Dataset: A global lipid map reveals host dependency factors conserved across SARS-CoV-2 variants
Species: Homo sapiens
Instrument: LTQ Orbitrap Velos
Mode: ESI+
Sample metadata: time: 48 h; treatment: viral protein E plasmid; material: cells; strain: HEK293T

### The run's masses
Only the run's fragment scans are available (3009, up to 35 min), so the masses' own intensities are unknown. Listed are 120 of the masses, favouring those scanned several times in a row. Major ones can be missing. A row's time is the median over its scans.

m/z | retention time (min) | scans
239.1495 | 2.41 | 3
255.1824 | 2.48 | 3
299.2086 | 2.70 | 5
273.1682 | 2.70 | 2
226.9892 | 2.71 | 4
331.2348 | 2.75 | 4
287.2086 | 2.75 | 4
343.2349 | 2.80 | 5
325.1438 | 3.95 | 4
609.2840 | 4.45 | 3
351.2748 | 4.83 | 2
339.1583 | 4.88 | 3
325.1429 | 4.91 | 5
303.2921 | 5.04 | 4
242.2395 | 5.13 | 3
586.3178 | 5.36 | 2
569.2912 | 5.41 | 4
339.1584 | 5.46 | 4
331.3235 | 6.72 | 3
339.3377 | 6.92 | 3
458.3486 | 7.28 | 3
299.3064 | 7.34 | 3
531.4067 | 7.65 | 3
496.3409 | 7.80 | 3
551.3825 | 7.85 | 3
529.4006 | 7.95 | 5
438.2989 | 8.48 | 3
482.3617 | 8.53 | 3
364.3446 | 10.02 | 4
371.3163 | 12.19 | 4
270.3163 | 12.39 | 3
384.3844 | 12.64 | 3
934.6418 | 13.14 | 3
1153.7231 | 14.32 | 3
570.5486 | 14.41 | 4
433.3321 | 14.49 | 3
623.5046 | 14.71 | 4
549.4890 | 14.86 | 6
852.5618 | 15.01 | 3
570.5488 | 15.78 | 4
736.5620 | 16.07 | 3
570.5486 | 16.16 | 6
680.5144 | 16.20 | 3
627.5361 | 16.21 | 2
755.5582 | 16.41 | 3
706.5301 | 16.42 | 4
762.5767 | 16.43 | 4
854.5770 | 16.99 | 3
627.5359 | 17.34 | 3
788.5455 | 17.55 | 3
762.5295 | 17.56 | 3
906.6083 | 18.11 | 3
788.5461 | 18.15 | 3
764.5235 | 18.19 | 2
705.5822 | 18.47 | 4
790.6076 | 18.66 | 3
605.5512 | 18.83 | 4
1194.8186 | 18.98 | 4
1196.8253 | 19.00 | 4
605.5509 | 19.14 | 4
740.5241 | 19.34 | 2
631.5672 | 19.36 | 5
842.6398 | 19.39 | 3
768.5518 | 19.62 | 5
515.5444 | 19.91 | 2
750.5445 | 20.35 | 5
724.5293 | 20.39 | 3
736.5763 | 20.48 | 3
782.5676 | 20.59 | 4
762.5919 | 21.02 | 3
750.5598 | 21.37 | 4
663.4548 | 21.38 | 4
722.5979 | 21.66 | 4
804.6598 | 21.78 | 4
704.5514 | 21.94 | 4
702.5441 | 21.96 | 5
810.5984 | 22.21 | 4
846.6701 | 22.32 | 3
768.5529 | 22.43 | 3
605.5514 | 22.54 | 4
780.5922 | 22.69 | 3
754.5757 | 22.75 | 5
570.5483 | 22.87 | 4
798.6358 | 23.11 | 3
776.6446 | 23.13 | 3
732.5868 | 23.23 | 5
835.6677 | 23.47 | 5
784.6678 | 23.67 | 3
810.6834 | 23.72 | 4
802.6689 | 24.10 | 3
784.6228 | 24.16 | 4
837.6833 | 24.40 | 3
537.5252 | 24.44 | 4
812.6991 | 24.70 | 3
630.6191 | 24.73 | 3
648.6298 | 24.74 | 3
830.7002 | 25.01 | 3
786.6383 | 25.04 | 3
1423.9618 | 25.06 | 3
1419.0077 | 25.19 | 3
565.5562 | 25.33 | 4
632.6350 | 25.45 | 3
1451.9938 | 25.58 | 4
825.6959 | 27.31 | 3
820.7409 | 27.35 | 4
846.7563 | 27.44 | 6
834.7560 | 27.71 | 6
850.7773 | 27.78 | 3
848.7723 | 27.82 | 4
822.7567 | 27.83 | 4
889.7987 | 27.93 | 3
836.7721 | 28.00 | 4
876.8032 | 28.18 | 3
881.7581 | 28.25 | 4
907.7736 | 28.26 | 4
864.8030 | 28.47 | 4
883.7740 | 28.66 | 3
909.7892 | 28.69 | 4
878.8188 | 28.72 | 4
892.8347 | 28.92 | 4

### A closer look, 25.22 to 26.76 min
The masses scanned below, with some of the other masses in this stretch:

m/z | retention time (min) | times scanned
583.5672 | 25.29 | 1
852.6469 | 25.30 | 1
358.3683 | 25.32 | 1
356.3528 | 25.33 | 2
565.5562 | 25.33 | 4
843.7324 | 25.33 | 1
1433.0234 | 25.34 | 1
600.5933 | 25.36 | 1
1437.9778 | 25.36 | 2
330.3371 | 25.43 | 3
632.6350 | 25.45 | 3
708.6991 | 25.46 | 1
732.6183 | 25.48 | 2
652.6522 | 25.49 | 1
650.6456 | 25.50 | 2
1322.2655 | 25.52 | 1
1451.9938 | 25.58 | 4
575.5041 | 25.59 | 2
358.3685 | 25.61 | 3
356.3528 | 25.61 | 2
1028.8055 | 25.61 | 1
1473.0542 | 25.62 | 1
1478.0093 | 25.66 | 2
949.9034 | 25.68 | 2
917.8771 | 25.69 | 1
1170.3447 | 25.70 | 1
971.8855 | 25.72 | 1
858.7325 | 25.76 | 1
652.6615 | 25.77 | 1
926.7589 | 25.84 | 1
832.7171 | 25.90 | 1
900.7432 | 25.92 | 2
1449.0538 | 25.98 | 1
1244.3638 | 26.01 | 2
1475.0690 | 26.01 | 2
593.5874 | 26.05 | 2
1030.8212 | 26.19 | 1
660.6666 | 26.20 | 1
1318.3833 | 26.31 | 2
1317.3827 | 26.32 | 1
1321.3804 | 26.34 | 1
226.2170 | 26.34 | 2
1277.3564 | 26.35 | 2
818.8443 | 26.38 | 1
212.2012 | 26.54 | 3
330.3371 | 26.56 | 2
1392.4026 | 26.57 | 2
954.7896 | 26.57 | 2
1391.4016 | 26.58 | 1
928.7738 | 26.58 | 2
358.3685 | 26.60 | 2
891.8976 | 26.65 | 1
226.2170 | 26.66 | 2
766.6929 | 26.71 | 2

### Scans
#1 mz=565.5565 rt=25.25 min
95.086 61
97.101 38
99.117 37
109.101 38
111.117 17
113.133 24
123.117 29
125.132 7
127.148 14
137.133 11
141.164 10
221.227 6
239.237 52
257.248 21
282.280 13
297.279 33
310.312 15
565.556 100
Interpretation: Tentative composition C37H73O3+. Another ion of the same compound would help confirm this. (p = 0.52).
Peak formulas, by exact mass: m/z 95.086 C7H11+ | m/z 97.101 C7H13+ | m/z 99.117 C7H15+ | m/z 109.101 C8H13+ | m/z 111.117 C8H15+ | m/z 113.133 C8H17+ | m/z 123.117 C9H15+ | m/z 125.132 C9H17+ | m/z 127.148 C9H19+ | m/z 137.133 C10H17+ | m/z 141.164 C10H21+ | m/z 221.227 C16H29+ | m/z 239.237 C16H31O+ | m/z 257.248 C16H33O2+ | m/z 297.279 C19H37O2+ | m/z 565.556 C37H73O3+ precursor

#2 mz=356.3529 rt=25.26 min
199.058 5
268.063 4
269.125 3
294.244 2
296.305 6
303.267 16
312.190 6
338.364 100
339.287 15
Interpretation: The ion is C22H46NO2+. Some main peaks are unassigned, so the spectrum may be mixed.

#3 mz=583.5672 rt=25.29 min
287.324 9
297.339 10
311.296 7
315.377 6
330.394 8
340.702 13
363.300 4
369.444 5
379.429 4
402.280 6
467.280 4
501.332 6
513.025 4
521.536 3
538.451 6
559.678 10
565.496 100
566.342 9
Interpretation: The ion is C37H75O4+. This scan alone may not settle the call. Some main peaks are unassigned, so the spectrum may be mixed.

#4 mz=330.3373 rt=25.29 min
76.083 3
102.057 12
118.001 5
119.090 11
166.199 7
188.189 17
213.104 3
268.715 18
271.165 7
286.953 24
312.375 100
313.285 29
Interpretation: Tentative composition C20H44NO2+. Some main peaks are unassigned, so the spectrum may be mixed.

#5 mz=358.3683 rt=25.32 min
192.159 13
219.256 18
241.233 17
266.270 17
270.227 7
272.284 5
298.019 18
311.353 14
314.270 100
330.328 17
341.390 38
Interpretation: Tentative composition C22H48NO2+. This scan alone may not settle the call.

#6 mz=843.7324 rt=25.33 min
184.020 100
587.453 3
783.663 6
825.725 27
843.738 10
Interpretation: Tentative composition C49H100N2O6P+. This scan alone may not settle the call.

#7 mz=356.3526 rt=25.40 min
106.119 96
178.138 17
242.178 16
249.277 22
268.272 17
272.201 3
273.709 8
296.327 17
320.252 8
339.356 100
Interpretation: Tentative composition C22H46NO2+. Some main peaks are unassigned, so the spectrum may be mixed.

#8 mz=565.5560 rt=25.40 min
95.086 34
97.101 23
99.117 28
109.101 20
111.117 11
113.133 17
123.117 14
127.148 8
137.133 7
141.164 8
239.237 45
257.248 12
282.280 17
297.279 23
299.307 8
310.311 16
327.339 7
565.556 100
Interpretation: Ranked ion formulas (unconfirmed): C37H73O3+ 0.70. If right, neutral C37H72O3, [M+H]+. Assuming C37H73O3+: peaks explained: 297.279 C19H37O2+, 257.248 C16H33O2+, 239.237 C16H31O+, 141.164 C10H21+, 137.133 C10H17+, 127.148 C9H19+, 123.117 C9H15+, 113.133 C8H17+, 111.117 C8H15+, 109.101 C8H13+, 99.117 C7H15+, 97.101 C7H13+, 95.086 C7H11+.

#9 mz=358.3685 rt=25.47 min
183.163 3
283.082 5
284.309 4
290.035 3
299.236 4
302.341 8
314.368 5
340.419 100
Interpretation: Tentative composition C22H48NO2+. This scan alone may not settle the call.

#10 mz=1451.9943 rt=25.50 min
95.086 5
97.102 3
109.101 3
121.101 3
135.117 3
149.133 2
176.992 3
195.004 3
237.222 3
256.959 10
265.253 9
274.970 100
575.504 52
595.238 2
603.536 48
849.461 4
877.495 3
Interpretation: Ion C79H146NaO17P2+, likely [M+Na]+ of C79H146O17P2; structure open. (p = 0.79). Class: Glycerophospholipids.
Peak formulas, by exact mass: m/z 95.086 C7H11+ | m/z 256.959 C3H8NaO8P2+ | m/z 265.253 C18H33O+ | m/z 274.970 C3H10NaO9P2+

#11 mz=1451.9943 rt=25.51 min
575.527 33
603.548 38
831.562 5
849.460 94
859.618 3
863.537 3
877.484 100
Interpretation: Tentative composition C79H146NaO17P2+. This scan alone may not settle the call. Some main peaks are unassigned, so the spectrum may be mixed.

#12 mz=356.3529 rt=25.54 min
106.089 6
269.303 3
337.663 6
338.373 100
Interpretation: The ion is C22H46NO2+. Some main peaks are unassigned, so the spectrum may be mixed.

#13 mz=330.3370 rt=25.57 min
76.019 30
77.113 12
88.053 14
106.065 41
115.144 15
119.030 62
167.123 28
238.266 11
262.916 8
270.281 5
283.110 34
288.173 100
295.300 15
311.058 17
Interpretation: Tentative composition C20H44NO2+. Some main peaks are unassigned, so the spectrum may be mixed.

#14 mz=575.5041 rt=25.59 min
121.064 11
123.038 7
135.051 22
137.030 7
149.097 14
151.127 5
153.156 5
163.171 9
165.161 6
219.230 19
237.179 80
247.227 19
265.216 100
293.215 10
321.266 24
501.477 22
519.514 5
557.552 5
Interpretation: Tentative composition C37H67O4+. Some main peaks are unassigned, so the spectrum may be mixed.

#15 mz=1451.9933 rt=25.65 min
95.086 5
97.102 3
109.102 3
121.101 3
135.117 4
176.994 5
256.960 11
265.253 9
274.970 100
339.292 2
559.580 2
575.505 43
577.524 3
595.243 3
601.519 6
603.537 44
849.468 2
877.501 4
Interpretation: Ion C79H146NaO17P2+, likely [M+Na]+ of C79H146O17P2; structure open. (p = 0.78). Class: Glycerophospholipids.
Peak formulas, by exact mass: m/z 95.086 C7H11+ | m/z 135.117 C10H15+ | m/z 176.994 C3H7NaO5P+ | m/z 256.960 C3H8NaO8P2+ | m/z 265.253 C18H33O+ | m/z 274.970 C3H10NaO9P2+

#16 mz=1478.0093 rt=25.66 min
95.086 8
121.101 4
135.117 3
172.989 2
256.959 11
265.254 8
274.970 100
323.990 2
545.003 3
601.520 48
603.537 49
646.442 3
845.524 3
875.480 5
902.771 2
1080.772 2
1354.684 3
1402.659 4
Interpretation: Tentatively the lipid CL 72:5 (C81H148O17P2, [M+Na]+). (p = 0.57).
Peak formulas, by exact mass: m/z 95.086 C7H11+ | m/z 121.101 C9H13+ | m/z 256.959 C3H8NaO8P2+ | m/z 265.254 C18H33O+ | m/z 274.970 C3H10NaO9P2+

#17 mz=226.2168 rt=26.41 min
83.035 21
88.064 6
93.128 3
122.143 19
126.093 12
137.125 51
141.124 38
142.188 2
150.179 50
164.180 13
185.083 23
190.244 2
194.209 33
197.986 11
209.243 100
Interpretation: Tentative composition C14H28NO+. This scan alone may not settle the call. Some main peaks are unassigned, so the spectrum may be mixed.

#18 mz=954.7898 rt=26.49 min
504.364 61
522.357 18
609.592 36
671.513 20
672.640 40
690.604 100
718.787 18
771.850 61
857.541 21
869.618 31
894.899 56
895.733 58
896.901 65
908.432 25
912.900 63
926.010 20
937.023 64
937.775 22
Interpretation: Tentative composition C56H109NO8P+. Another ion of the same compound would help confirm this.

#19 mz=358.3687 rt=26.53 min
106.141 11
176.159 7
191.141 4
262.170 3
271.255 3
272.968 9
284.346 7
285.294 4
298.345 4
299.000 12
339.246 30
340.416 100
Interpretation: Tentative composition C22H48NO2+.

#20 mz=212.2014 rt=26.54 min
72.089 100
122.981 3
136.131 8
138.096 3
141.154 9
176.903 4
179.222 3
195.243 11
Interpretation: Tentative composition C13H26NO+. Some main peaks are unassigned, so the spectrum may be mixed.

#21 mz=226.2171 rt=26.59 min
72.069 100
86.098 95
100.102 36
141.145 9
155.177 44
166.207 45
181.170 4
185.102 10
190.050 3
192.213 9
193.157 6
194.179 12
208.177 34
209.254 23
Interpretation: The ion is C14H28NO+. This scan alone may not settle the call. Some main peaks are unassigned, so the spectrum may be mixed.

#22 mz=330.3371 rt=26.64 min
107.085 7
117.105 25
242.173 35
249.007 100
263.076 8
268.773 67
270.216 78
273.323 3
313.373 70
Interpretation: Tentative composition C20H44NO2+. Some main peaks are unassigned, so the spectrum may be mixed.

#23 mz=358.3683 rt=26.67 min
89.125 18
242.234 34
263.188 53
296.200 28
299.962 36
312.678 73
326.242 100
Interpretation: Tentative composition C22H48NO2+.

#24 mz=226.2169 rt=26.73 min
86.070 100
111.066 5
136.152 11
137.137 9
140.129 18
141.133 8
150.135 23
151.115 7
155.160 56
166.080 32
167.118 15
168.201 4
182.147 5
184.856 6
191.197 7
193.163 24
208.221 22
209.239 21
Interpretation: Tentative composition C14H28NO+. This scan alone may not settle the call. Some main peaks are unassigned, so the spectrum may be mixed.

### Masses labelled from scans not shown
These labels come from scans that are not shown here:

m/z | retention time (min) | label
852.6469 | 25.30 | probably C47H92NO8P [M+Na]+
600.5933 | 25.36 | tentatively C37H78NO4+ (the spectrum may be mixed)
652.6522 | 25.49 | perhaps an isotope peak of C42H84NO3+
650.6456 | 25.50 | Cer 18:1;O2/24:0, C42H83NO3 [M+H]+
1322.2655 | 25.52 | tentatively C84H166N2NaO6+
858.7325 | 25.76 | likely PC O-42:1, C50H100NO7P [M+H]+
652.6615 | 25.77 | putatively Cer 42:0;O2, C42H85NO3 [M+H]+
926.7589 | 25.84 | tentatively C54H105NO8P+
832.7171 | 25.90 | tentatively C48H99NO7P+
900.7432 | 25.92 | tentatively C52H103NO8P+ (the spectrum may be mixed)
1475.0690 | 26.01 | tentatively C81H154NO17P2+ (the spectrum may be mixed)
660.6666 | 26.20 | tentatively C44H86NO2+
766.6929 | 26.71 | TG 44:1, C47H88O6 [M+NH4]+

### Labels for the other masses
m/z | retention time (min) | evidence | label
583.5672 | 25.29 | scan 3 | probably C37H75O4+ (the spectrum may be mixed)
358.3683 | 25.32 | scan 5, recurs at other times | tentatively C22H48NO2+ (perhaps background, or a peak's tail)
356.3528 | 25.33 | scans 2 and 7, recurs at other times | probably C22H46NO2+ (the spectrum may be mixed) (perhaps background, or a peak's tail)
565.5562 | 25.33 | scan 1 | tentatively C37H73O3+
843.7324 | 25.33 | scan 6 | tentatively C49H100N2O6P+
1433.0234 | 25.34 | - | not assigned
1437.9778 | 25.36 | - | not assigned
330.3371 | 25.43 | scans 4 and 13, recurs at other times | tentatively C20H44NO2+ (the spectrum may be mixed) (perhaps background, or a peak's tail)
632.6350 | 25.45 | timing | probably [M+H-H2O]+ of the molecule that gives 650.6456 (Cer 18:1;O2/24:0)
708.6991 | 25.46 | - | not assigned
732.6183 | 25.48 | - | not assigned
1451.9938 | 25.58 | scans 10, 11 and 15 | probably C79H146O17P2 [M+Na]+
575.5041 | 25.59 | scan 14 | tentatively C37H67O4+ (the spectrum may be mixed)
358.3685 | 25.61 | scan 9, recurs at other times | tentatively C22H48NO2+ (perhaps background, or a peak's tail)
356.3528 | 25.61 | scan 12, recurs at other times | probably C22H46NO2+ (the spectrum may be mixed) (perhaps background, or a peak's tail)
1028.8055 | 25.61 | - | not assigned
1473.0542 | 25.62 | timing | probably [M+NH4]+ of the molecule that gives 1478.0093 (tentatively CL 72:5)
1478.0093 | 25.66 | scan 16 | tentatively CL 72:5, C81H148O17P2 [M+Na]+
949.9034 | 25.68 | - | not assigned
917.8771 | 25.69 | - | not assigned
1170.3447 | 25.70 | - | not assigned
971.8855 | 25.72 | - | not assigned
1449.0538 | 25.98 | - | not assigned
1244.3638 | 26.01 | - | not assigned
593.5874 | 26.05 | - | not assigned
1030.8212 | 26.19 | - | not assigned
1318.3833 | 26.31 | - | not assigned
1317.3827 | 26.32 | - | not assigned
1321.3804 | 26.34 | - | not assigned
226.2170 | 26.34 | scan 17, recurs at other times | tentatively C14H28NO+ (the spectrum may be mixed) (perhaps background, or a peak's tail)
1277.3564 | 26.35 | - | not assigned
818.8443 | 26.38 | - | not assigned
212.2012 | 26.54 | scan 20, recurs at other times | tentatively C13H26NO+ (the spectrum may be mixed) (perhaps background, or a peak's tail)
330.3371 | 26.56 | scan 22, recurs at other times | tentatively C20H44NO2+ (the spectrum may be mixed) (perhaps background, or a peak's tail)
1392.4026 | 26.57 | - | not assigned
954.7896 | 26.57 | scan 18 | tentatively C56H109NO8P+
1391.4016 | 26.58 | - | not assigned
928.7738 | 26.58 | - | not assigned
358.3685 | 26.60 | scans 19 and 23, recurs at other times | tentatively C22H48NO2+ (perhaps background, or a peak's tail)
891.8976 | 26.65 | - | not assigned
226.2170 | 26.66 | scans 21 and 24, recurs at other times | probably C14H28NO+ (the spectrum may be mixed) (perhaps background, or a peak's tail)

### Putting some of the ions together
- At 25.50 min, 2 masses probably come from one molecule, Cer 18:1;O2/24:0 (C42H83NO3): 650.6456 [M+H]+ and 632.6350 [M+H-H2O]+.
- At 25.66 min, 2 masses probably come from one molecule, tentatively CL 72:5 (C81H148O17P2): 1478.0093 [M+Na]+ and 1473.0542 [M+NH4]+.